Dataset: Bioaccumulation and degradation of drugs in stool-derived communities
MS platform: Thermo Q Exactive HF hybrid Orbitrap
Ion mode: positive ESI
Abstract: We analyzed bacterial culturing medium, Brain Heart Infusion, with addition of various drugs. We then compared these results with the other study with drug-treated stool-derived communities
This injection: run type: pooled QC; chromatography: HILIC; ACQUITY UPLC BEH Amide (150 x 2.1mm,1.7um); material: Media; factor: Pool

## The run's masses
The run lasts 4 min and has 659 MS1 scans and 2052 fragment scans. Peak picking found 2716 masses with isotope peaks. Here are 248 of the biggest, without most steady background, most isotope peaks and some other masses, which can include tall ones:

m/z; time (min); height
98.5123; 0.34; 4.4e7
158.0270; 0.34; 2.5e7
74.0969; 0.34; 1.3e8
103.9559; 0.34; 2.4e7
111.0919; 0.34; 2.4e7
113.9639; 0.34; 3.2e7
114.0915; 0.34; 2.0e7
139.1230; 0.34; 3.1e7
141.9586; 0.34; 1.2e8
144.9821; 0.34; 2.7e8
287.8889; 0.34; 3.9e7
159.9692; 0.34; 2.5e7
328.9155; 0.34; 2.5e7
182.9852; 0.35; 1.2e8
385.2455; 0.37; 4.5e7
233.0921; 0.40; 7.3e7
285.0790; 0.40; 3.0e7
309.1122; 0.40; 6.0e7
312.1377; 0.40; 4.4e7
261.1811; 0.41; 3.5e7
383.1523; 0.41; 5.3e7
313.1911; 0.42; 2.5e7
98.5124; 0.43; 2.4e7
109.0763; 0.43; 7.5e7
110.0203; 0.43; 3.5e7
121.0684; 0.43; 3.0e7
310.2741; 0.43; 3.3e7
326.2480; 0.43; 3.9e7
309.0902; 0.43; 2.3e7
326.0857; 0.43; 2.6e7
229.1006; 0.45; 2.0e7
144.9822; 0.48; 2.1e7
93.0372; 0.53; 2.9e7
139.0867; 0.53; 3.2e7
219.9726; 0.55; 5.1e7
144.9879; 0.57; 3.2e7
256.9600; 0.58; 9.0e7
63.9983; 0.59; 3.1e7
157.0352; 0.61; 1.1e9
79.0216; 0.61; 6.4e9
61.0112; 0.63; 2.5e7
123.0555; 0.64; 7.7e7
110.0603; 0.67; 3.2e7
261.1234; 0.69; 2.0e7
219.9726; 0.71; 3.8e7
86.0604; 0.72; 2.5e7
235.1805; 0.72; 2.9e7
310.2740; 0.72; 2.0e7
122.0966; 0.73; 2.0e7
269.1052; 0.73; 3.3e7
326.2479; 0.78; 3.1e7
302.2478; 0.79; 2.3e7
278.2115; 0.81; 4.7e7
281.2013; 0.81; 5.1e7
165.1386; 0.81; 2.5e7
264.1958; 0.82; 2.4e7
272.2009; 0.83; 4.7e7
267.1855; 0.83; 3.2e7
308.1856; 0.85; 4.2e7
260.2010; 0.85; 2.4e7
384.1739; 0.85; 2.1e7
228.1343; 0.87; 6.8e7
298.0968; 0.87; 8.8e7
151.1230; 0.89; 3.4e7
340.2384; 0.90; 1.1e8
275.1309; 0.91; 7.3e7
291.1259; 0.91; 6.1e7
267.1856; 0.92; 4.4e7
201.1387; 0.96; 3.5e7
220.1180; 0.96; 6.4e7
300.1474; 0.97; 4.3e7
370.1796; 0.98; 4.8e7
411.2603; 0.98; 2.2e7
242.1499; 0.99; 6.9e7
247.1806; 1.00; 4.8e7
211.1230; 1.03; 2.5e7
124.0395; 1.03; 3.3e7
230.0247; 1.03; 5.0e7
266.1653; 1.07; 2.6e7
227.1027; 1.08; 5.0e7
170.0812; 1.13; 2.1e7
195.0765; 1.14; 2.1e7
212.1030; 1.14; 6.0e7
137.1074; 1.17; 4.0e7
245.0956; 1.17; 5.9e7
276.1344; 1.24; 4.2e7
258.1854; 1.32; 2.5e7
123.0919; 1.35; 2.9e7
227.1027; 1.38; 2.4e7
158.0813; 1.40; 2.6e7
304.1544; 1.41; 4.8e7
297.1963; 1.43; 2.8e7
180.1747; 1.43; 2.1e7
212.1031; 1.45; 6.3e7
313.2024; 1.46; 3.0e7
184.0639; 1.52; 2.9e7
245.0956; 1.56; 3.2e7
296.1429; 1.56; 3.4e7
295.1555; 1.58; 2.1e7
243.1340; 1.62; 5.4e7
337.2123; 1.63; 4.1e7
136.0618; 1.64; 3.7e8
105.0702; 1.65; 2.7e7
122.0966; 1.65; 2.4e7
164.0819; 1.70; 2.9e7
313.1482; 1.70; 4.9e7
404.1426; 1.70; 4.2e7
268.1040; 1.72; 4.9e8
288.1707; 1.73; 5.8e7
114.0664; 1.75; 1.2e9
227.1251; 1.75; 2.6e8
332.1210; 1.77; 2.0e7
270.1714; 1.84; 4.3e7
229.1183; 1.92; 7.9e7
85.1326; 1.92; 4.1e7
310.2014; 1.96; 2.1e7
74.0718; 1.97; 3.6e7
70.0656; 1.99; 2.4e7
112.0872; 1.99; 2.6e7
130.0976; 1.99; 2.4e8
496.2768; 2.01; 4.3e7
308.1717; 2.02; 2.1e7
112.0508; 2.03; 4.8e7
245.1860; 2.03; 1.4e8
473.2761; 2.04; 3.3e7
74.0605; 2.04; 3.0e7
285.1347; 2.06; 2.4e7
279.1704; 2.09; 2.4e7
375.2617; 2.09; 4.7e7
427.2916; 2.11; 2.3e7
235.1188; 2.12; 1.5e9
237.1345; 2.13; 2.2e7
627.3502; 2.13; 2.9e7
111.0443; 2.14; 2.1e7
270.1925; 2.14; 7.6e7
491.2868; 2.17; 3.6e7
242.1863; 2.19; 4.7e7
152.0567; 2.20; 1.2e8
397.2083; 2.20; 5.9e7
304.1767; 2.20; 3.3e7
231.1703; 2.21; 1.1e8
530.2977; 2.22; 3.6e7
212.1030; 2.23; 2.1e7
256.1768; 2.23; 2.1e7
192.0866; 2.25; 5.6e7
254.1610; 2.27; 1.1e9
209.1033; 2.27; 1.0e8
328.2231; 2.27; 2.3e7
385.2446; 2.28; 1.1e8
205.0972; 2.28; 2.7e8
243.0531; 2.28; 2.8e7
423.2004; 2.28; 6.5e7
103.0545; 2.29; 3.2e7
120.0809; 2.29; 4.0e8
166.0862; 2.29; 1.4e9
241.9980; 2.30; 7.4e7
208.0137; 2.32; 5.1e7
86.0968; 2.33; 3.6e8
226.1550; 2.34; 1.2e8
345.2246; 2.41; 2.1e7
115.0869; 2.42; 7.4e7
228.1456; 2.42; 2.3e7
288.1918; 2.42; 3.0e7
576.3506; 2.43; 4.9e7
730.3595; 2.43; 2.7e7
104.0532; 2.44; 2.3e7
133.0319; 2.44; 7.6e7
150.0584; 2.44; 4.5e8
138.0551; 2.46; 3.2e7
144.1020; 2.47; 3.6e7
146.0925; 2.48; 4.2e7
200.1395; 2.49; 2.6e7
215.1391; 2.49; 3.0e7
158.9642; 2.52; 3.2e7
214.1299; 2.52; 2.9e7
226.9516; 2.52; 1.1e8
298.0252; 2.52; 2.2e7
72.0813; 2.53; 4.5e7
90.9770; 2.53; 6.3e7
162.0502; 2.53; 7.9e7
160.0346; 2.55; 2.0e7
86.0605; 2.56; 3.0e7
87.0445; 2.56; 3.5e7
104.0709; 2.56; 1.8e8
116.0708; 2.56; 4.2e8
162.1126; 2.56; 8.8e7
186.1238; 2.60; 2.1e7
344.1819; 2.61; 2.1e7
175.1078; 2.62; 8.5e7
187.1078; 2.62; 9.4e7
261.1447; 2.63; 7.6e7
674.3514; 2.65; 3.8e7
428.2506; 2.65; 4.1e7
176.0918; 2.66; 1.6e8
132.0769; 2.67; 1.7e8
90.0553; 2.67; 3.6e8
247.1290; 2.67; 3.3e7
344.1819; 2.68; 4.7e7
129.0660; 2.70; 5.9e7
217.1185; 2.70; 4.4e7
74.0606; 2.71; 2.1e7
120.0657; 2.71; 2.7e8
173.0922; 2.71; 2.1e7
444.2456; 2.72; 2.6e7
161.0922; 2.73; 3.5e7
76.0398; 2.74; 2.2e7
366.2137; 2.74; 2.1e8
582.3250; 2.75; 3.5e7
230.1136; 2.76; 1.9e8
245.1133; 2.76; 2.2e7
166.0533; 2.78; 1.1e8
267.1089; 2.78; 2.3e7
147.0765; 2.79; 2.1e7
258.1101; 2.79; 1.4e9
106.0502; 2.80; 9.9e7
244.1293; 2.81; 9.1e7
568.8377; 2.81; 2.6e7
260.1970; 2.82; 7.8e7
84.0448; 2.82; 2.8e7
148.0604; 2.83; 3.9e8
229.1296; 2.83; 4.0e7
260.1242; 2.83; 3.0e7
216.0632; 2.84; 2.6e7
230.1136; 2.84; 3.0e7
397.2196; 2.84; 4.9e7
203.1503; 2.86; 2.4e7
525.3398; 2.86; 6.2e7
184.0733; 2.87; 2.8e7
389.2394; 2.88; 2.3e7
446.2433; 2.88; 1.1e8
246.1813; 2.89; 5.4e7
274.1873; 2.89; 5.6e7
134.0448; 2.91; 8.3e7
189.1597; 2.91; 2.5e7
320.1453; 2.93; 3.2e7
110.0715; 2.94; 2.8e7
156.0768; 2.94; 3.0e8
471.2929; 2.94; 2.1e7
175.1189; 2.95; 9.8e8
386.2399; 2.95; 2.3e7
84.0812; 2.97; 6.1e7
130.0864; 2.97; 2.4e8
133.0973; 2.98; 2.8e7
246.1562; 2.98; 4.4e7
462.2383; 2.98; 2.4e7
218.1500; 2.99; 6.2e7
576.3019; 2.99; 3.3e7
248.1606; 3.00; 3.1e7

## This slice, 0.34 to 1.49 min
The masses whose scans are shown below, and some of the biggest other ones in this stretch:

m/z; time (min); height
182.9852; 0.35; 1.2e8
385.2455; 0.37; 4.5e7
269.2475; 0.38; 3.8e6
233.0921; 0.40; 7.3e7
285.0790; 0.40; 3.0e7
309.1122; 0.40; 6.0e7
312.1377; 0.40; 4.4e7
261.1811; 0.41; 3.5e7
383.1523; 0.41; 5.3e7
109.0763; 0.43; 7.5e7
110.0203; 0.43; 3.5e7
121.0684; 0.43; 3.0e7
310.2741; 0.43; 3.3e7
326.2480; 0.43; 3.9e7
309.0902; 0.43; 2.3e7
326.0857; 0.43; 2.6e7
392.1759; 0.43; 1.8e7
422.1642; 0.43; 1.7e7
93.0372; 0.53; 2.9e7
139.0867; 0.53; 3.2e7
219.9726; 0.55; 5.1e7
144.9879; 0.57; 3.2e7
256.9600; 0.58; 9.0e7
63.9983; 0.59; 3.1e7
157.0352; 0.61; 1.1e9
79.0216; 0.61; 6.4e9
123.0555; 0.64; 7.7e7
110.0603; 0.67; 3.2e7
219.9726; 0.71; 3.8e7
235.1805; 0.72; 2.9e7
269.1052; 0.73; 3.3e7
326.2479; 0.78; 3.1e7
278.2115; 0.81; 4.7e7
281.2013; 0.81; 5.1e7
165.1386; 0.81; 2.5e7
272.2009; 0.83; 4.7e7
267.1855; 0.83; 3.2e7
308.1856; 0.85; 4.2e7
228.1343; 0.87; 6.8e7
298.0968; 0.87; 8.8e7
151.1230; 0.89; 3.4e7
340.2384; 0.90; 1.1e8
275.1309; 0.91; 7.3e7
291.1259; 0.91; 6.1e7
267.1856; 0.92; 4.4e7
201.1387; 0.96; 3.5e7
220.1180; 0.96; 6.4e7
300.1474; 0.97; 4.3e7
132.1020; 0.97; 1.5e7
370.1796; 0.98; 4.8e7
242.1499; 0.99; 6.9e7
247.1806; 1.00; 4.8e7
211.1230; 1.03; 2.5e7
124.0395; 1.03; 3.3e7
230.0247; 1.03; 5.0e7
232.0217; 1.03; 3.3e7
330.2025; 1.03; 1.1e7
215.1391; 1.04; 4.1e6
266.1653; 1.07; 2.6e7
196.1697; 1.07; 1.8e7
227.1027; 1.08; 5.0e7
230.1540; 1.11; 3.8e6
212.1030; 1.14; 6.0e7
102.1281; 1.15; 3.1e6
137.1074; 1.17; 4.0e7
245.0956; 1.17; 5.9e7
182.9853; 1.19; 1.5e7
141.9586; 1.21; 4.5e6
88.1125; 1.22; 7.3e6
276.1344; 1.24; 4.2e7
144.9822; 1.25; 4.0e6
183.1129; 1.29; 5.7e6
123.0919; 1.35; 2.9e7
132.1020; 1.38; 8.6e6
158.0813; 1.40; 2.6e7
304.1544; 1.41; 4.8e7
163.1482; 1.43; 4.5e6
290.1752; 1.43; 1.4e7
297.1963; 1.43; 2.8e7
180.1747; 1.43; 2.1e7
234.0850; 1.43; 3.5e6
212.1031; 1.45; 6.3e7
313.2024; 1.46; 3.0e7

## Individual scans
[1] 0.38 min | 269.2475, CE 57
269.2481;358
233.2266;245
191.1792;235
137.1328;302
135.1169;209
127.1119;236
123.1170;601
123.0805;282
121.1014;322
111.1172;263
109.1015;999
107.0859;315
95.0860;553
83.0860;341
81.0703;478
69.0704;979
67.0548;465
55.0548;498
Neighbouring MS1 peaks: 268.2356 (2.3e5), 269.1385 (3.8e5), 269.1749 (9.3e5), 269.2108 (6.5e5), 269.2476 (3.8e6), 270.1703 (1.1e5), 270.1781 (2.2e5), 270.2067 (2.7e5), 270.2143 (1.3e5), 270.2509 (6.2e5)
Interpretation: Assigned product ions: 123.1170 C9H15+, 109.1015 C8H13+, 95.0860 C7H11+, 69.0704 C5H9+. Ion C17H33O2+, likely [M+H]+ of C17H32O2; structure open. (p = 0.83).
Possible structures for C17H32O2 [M+H]+ (probability): 0.16 CC(O)CC1C(C)(O)CCC2C(C)(C)CCCC21C; 0.84 something else

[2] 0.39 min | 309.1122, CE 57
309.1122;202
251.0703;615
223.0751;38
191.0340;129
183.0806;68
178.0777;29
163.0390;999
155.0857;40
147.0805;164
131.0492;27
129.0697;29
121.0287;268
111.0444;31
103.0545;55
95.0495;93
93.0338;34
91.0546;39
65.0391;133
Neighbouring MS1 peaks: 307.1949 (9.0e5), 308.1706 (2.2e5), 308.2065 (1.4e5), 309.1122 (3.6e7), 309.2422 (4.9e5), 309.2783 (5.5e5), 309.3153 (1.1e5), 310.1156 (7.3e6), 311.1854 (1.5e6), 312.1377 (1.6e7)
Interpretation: Fragments: 251.0703 C16H11O3+, 163.0390 C9H7O3+. Ion C19H17O4+, likely [M+H]+ of C19H16O4; structure open. (p = 1.00)

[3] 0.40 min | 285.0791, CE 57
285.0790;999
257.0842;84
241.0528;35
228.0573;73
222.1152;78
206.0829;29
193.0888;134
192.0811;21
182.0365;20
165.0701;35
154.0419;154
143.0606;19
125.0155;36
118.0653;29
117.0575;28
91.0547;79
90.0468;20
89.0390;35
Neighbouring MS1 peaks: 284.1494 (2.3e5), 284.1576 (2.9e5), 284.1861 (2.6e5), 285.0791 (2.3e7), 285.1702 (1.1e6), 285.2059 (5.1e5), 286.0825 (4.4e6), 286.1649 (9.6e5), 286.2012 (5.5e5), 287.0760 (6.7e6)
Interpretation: Peaks explained: 257.0842 C15H14ClN2+, 154.0419 C8H9ClN+. Ion C16H14ClN2O+, likely [M+H]+ of C16H13ClN2O; structure open. (p = 1.00). Likely class: Benzodiazepines.
Possible structures for C16H13ClN2O [M+H]+ (probability): 0.09 O=CN1CCN=C(c2ccccc2)c2cc(Cl)ccc21; 0.04 CN1N=C(c2ccccc2)c2cc(Cl)ccc2CC1=O; 0.03 7-chloro-1-methyl-5-phenyl-2H-1,4-benzodiazepin-3-one, CN1CC(=O)N=C(c2ccccc2)c2cc(Cl)ccc21; 0.84 something else

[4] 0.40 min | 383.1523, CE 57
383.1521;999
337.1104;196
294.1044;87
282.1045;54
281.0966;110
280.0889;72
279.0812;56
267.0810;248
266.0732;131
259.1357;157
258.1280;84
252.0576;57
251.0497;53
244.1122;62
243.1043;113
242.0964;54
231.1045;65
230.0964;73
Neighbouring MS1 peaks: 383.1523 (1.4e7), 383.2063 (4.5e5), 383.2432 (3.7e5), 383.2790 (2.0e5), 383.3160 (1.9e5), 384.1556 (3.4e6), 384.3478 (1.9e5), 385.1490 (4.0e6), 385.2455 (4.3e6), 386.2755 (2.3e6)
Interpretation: Peaks explained: 337.1104 C20H18ClN2O+, 266.0732 C17H13ClN+. Ion C22H24ClN2O2+, likely [M+H]+ of C22H23ClN2O2; structure open. (p = 1.00) Likely class: Benzazepines.

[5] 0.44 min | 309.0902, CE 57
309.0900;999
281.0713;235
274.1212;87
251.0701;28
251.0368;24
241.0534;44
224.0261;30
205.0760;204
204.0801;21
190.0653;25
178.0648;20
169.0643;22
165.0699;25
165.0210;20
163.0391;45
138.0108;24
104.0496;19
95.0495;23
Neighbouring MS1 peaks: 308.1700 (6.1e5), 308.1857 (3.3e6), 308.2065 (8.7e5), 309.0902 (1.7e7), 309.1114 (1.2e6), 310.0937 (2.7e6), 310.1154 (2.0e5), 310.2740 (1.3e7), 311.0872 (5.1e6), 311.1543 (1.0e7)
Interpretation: Fragment formulas: 241.0534 C14H10ClN2+, 205.0760 C14H9N2+. Formula C17H13ClN4, ion [M+H]+. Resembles alprazolam (Cc1nnc2n1-c1ccc(Cl)cc1C(c1ccccc1)=NC2) but not peak for peak; possibly an isomer. Belongs to Organoheterocyclic compounds > Benzodiazepines.

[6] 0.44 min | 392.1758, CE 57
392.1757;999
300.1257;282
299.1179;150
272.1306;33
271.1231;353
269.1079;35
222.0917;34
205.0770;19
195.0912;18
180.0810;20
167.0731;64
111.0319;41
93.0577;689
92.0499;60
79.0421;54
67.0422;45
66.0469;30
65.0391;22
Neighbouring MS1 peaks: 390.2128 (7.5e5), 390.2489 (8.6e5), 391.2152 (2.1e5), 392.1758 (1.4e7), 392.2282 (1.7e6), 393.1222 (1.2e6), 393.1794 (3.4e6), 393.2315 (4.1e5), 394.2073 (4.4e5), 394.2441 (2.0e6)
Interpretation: Peaks explained: 299.1179 C20H15N2O+, 271.1231 C19H15N2+, 92.0499 C6H6N+. Putatively Linopirdine (C26H21N3O, [M+H]+): O=C1N(c2ccccc2)c2ccccc2C1(Cc1ccncc1)Cc1ccncc1. Class: Organoheterocyclic compounds > Indoles and derivatives.

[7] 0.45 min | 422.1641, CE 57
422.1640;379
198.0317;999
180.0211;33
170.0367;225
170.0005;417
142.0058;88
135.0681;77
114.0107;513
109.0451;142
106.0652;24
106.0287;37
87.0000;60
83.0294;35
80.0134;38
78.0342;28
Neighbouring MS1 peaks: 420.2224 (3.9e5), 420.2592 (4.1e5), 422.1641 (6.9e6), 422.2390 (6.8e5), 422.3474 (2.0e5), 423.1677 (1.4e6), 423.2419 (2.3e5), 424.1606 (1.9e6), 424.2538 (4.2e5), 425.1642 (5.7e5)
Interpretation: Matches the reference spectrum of Mosapride. Formula C21H25ClFN3O3, ion [M+H]+, structure CCOc1cc(N)c(Cl)cc1C(=O)NCC1CN(Cc2ccc(F)cc2)CCO1. Class: Phenol ethers.

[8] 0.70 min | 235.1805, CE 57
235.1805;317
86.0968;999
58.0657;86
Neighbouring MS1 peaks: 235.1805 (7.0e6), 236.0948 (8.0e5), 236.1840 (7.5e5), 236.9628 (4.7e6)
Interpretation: Ion C14H23N2O+, likely [M+H]+ of C14H22N2O; structure open. (p = 0.99)

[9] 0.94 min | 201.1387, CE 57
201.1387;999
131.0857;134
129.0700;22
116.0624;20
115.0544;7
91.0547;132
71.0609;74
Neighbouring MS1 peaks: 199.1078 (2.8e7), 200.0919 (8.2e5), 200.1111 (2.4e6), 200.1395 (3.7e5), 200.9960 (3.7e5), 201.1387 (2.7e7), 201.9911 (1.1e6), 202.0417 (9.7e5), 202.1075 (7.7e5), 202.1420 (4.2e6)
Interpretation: Diagnostic: 91.0547 benzyl/tropylium. [M+H]+ of tetrahydrozoline (C13H16N2); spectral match. c1ccc2c(c1)CCCC2C1=NCCN1. Class: Tetralins.

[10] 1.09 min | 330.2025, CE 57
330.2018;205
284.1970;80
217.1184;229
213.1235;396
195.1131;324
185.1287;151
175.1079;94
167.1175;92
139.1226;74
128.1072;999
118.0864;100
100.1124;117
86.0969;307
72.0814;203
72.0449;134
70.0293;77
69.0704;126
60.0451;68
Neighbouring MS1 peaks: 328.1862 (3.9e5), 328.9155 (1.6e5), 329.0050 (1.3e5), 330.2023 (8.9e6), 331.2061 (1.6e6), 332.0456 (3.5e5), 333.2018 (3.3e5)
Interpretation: Assigned product ions: 217.1184 C9H17N2O4+, 213.1235 C10H17N2O3+, 195.1131 C10H15N2O2+, 128.1072 C7H14NO+, 86.0969 C5H12N+, 72.0814 C4H10N+. Ion C15H28N3O5+, likely [M+H]+ of C15H27N3O5; structure open. (p = 0.86) Likely class: Carboxylic acids and derivatives.

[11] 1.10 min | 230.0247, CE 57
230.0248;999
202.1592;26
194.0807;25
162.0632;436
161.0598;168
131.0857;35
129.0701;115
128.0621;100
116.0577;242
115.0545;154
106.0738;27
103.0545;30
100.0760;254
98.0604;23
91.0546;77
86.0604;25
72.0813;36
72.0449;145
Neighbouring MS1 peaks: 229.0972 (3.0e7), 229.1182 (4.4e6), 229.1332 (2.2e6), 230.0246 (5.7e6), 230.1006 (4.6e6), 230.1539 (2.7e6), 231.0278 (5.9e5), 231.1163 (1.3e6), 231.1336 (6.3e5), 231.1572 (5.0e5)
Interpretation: The ion is C9H10Cl2N3+. A better scan would help confirm this. The spectrum may be mixed.

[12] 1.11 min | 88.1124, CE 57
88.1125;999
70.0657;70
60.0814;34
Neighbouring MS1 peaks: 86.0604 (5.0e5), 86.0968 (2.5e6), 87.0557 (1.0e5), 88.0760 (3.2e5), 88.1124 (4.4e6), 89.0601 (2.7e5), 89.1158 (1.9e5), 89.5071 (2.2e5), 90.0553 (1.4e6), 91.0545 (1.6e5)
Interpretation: Precursor loses C2H4 to 60.0814. The ion is C5H14N+. A better scan would help confirm this.

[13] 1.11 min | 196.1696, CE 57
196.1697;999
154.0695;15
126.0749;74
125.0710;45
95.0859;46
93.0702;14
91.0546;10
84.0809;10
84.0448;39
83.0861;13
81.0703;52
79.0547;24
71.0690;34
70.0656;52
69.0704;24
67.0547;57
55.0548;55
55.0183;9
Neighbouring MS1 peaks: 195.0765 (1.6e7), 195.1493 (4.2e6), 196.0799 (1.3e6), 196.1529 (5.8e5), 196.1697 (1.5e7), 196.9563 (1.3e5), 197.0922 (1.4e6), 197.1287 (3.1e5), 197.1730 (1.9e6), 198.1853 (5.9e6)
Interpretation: Assigned product ions: 81.0703 C6H9+, 70.0656 C4H8N+, 67.0547 C5H7+, 55.0548 C4H7+. The ion is C12H22NO+. (p = 1.00)

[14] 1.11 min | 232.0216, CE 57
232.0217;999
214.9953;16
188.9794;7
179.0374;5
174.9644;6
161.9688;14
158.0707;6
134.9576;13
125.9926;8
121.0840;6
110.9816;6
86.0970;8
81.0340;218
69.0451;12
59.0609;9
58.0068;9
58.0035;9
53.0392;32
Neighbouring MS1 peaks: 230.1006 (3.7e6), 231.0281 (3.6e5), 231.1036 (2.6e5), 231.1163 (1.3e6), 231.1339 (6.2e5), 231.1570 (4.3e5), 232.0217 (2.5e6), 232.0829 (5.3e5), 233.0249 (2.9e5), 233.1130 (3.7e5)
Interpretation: The ion is C9H10Cl2N3+. What was isolated is the M+2 isotope of that ion.

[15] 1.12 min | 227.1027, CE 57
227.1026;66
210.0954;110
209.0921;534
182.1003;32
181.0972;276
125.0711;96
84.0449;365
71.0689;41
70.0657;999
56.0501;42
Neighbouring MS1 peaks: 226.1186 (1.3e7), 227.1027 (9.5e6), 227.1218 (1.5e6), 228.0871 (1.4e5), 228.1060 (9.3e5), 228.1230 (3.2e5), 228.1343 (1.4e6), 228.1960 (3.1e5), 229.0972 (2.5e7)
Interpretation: Precursor loses H2O to 209.0921, CH2O2 to 181.0972. Assigned product ions: 209.0921 C10H13N2O3+, 84.0449 C4H6NO+, 70.0657 C4H8N+. [M+H]+ of C10H14N2O4; a weak lead is Cyclo(Pro-Glu), O=C(O)CCC1NC(=O)C2CCCN2C1=O or something close to it. (p = 0.64) Likely class: Carboxylic acids and derivatives.

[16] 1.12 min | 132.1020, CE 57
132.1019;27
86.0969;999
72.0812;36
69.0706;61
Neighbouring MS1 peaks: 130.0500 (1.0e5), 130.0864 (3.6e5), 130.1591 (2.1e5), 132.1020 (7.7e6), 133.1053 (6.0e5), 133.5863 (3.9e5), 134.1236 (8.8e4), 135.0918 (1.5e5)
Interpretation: Precursor loses CH2O2 to 86.0969. Fragment formulas: 86.0969 C5H12N+, 69.0706 C5H9+. [M+H]+ of C6H13NO2; a weak lead is Leucine, CC(C)CC(N)C(=O)O or something close to it. (p = 0.55). Likely class: Carboxylic acids and derivatives.
Possible structures for C6H13NO2 [M+H]+ (probability): 0.27 Leucine, CC(C)CC(N)C(=O)O; 0.09 Isoleucine, CCC(C)C(N)C(=O)O; 0.64 something else

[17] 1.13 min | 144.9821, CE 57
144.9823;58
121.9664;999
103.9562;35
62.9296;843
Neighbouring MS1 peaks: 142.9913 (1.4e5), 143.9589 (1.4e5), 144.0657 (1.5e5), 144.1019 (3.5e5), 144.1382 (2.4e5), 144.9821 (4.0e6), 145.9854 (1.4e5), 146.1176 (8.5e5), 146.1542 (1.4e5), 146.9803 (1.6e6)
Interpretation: Likely inorganic or metal-containing ion. (p = 0.80)

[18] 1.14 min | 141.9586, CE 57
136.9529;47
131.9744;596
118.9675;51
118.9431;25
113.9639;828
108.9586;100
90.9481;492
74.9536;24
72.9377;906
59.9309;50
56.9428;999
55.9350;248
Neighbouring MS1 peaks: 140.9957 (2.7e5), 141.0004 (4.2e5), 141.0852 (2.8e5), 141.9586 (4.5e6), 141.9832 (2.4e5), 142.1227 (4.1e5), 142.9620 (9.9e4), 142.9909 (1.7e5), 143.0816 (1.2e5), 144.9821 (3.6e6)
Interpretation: Likely inorganic or metal-containing ion. (p = 0.80)

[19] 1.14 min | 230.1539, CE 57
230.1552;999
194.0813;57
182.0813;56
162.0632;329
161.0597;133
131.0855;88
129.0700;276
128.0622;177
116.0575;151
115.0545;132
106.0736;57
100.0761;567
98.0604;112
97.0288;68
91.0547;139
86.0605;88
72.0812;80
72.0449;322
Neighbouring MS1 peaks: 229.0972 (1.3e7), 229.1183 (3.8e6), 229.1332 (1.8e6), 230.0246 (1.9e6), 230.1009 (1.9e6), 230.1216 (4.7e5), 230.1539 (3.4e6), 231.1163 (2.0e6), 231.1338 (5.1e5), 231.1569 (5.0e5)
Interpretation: Fragments: 100.0761 C5H10NO+, 72.0449 C3H6NO+. The ion is C15H20NO+. (p = 0.97)

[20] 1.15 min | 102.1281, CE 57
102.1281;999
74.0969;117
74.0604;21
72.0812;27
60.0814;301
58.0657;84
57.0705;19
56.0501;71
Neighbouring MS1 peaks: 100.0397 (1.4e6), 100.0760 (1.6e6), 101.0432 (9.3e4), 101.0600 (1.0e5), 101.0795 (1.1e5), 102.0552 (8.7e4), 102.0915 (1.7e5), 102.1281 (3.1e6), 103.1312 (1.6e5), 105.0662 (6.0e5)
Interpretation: Precursor loses C2H4 to 74.0969, C3H6 to 60.0814. The ion is C6H16N+. (p = 0.96) Likely class: Organonitrogen compounds. A better scan would help confirm this.

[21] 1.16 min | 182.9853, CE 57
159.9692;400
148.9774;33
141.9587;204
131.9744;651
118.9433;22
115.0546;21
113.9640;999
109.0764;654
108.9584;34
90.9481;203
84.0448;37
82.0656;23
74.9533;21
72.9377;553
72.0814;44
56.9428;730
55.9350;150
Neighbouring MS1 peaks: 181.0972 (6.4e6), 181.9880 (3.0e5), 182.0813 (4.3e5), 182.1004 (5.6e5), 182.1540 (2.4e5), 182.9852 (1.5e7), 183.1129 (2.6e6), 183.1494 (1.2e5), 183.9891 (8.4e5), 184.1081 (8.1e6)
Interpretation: Likely inorganic or metal-containing ion. (p = 0.80)

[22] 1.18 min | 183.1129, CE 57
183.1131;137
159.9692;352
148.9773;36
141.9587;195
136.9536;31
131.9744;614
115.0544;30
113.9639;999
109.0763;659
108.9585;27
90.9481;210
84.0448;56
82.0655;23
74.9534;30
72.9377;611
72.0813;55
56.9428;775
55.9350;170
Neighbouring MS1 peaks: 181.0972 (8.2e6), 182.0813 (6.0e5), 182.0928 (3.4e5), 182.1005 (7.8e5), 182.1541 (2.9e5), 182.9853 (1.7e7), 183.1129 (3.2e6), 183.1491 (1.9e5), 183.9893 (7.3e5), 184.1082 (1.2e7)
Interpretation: The ion is C9H15N2O2+. Possibly formed in the source. Much of the strong signal is not assigned to this ion. The spectrum may be mixed.

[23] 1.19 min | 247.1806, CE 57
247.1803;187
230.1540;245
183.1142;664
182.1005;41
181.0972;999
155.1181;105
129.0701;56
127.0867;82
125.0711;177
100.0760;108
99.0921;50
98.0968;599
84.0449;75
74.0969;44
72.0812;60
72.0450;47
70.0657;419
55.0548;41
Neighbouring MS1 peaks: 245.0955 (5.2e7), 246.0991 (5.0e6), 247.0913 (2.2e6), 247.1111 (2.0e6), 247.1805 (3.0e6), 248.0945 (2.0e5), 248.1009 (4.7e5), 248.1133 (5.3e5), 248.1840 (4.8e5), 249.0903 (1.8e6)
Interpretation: Fragment formulas: 230.1540 C15H20NO+, 125.0711 C6H9N2O+, 98.0968 C6H12N+, 70.0657 C4H8N+. Ion C15H23N2O+, likely [M+H]+ of C15H22N2O; structure open. The spectrum may be mixed.

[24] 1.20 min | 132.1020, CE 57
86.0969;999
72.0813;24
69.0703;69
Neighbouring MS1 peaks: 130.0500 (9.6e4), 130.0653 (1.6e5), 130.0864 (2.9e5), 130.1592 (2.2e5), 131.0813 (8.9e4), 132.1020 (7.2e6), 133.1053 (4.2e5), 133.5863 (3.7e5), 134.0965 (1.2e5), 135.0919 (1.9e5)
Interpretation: Precursor loses CH2O2 to 86.0969. Assigned ions: 86.0969 C5H12N+, 69.0703 C5H9+. [M+H]+ of C6H13NO2; a weak lead is Leucine, CC(C)CC(N)C(=O)O or something close to it. (p = 0.55). Likely class: Carboxylic acids and derivatives.
Possible structures for C6H13NO2 [M+H]+ (probability): 0.27 Leucine, CC(C)CC(N)C(=O)O; 0.09 Isoleucine, CCC(C)C(N)C(=O)O; 0.64 something else

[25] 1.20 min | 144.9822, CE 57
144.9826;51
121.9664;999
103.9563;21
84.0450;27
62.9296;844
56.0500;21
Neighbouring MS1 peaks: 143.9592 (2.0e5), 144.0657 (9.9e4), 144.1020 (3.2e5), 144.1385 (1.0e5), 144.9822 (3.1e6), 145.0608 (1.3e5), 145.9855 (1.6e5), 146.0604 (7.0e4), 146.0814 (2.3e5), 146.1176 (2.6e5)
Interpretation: Likely inorganic or metal-containing ion. (p = 0.80)

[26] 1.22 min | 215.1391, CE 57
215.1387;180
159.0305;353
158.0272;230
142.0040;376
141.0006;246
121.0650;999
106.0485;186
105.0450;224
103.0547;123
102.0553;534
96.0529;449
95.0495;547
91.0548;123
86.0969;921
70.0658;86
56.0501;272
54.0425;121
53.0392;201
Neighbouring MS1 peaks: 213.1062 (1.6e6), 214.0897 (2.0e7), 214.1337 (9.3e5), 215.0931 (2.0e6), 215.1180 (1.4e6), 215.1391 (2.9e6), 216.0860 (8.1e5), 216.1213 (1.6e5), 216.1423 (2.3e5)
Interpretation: Precursor loses C5H7NO3 to 86.0969. Ion formula probably C10H19N2O3+. A better scan would help confirm this. (p = 0.71) The spectrum may be mixed.

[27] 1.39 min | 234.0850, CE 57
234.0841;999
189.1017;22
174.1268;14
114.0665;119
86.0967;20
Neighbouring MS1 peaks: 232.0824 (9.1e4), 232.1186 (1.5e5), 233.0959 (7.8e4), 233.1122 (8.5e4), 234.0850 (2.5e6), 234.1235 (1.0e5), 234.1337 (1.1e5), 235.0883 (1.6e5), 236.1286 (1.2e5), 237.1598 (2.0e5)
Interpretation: Ion C9H13N3NaO3+, likely [M+Na]+ of C9H13N3O3; structure open. (p = 0.91) Likely class: Carboxylic acids and derivatives. This ion alone may not settle the call.

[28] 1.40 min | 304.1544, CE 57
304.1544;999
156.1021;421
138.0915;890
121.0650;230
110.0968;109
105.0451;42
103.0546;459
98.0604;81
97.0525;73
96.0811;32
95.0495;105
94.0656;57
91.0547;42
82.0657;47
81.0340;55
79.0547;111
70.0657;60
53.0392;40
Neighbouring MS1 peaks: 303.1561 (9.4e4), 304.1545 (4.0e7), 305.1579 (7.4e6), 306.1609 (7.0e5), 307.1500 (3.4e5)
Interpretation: Ion C17H22NO4+, likely [M+H]+ of C17H21NO4; structure open. (p = 1.00).
Possible structures for C17H21NO4 [M+H]+ (probability): 0.05 CN1C2CC(OC(=O)C(O)Cc3ccccc3)CC1C1OC12; 0.04 CN1CCC(OC(=O)C(CO)c2ccccc2)CC1C1=CO1; 0.04 CN1C2CC3CC1C(O3)C2OC(=O)C(CO)c1ccccc1 (in silico); 0.87 something else

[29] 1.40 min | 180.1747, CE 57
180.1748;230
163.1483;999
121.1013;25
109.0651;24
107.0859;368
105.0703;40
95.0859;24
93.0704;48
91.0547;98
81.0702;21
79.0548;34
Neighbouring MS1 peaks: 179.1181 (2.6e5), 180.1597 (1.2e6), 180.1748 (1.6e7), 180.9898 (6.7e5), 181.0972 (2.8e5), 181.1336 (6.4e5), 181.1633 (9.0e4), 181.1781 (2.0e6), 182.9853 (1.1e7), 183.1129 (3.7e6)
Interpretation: Peaks explained: 163.1483 C12H19+, 107.0859 C8H11+, 93.0704 C7H9+, 91.0547 C7H7+. Putatively Memantine (C12H21N, [M+H]+): CC12CC3CC(C)(C1)CC(N)(C3)C2. Belongs to Organic nitrogen compounds / Organonitrogen compounds.

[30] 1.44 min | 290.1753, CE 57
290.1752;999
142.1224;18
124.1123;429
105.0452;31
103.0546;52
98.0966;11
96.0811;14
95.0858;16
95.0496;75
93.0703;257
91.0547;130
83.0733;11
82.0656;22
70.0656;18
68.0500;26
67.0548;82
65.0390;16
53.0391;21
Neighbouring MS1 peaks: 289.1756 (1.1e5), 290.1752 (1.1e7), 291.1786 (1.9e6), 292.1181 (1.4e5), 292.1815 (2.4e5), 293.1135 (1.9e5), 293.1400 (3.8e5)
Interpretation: Fragment formulas: 124.1123 C8H14N+, 93.0703 C7H9+, 91.0547 C7H7+. The ion is C17H24NO3+. (p = 1.00) Likely class: Tropane alkaloids.

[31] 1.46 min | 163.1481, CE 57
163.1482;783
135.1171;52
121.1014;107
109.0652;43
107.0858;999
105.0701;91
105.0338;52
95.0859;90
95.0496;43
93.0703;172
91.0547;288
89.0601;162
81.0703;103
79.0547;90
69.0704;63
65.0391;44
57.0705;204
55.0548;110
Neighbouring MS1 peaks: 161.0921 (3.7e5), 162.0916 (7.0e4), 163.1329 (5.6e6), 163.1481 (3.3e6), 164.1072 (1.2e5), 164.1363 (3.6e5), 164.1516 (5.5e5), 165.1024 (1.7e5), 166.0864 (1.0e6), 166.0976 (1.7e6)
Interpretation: Elutes with scan 29, and the two masses fit one molecule, C12H21N, as [M+H]+ there and [M+H-NH3]+ here. So this ion is probably C12H19+.

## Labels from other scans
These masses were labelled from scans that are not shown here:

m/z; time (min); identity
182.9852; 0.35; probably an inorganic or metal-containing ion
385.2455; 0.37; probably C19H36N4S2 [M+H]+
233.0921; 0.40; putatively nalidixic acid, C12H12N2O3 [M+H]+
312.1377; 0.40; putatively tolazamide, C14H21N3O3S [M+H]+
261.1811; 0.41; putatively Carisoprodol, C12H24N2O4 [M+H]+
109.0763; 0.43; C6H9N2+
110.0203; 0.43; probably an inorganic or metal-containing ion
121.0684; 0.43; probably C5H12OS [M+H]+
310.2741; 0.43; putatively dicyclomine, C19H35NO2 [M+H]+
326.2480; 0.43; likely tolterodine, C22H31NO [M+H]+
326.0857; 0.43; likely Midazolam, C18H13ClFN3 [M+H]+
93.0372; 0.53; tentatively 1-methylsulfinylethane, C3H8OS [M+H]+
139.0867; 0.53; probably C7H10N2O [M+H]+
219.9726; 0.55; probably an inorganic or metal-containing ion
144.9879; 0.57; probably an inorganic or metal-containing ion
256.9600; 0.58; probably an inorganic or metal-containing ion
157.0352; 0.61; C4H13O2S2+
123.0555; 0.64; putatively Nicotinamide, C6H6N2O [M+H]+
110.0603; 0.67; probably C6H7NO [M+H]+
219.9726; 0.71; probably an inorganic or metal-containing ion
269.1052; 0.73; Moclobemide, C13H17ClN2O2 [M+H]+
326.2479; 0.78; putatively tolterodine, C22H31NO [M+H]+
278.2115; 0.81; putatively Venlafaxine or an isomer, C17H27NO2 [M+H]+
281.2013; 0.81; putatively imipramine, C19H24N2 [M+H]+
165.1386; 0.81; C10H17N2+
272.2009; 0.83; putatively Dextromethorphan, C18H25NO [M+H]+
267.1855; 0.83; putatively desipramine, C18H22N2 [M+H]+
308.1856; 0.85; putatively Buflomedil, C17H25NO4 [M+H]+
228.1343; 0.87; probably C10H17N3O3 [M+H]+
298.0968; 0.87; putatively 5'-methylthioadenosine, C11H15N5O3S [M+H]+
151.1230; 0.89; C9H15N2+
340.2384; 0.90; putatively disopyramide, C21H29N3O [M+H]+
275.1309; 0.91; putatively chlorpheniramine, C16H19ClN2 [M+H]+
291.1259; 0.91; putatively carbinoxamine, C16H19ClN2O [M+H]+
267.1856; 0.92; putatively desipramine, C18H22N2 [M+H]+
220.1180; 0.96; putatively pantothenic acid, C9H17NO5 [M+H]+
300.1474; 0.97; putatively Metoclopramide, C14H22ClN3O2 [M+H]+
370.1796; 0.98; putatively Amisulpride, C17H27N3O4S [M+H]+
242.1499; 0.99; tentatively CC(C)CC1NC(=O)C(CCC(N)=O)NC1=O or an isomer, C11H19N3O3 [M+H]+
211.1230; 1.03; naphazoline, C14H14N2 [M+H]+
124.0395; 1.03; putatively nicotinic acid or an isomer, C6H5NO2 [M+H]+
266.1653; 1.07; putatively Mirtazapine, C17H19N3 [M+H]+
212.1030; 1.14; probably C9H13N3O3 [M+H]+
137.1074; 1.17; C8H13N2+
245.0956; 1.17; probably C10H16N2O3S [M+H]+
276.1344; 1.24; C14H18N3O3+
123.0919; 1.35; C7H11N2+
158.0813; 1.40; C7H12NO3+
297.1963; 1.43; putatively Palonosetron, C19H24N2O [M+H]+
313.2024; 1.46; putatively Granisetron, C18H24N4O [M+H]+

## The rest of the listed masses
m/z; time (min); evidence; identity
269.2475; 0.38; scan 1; probably C17H32O2 [M+H]+
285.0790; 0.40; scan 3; probably C16H13ClN2O [M+H]+
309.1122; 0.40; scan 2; probably C19H16O4 [M+H]+
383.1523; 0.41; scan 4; probably C22H23ClN2O2 [M+H]+
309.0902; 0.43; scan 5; tentatively alprazolam or an isomer, C17H13ClN4 [M+H]+
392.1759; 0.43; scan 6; putatively Linopirdine, C26H21N3O [M+H]+
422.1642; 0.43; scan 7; putatively Mosapride, C21H25ClFN3O3 [M+H]+
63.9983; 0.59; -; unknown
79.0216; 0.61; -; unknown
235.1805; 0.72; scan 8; probably C14H22N2O [M+H]+
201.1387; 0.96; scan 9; putatively tetrahydrozoline, C13H16N2 [M+H]+
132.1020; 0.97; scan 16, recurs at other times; tentatively Leucine or an isomer, C6H13NO2 [M+H]+ (perhaps background, or a peak's tail)
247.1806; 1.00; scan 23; probably C15H22N2O [M+H]+ (the spectrum may be mixed)
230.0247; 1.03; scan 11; probably C9H10Cl2N3+ (the spectrum may be mixed)
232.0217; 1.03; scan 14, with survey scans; probably an isotope peak of 230.0247
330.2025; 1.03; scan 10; probably C15H27N3O5 [M+H]+
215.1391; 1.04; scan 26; tentatively C10H19N2O3+ (the spectrum may be mixed)
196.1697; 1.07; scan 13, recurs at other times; C12H22NO+ (perhaps background, or a peak's tail)
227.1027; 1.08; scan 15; tentatively Cyclo(Pro-Glu) or an isomer, C10H14N2O4 [M+H]+
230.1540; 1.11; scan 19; C15H20NO+
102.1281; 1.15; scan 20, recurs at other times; probably C6H16N+ (perhaps background, or a peak's tail)
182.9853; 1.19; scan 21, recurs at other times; probably an inorganic or metal-containing ion (perhaps background, or a peak's tail)
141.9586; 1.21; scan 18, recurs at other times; probably an inorganic or metal-containing ion (perhaps background, or a peak's tail)
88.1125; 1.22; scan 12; probably C5H14N+
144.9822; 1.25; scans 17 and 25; probably an inorganic or metal-containing ion
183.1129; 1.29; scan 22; probably C9H15N2O2+ (the spectrum may be mixed)
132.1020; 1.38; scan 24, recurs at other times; tentatively Leucine or an isomer, C6H13NO2 [M+H]+ (perhaps background, or a peak's tail)
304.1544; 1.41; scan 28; probably C17H21NO4 [M+H]+
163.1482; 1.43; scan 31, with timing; probably [M+H-NH3]+ of the molecule that gives 180.1747 (putatively Memantine)
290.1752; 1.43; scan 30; C17H24NO3+
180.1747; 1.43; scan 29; putatively Memantine, C12H21N [M+H]+
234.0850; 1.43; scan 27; probably C9H13N3O3 [M+Na]+
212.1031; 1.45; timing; probably [M+H]+ of the molecule that gives 234.0850 (C9H13N3O3)

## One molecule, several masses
- At 1.43 min, 2 masses probably come from one molecule, putatively Memantine (C12H21N): 180.1747 [M+H]+ and 163.1482 [M+H-NH3]+.
- At 1.43 min, 2 masses probably come from one molecule, C9H13N3O3: 234.0850 [M+Na]+ and 212.1031 [M+H]+.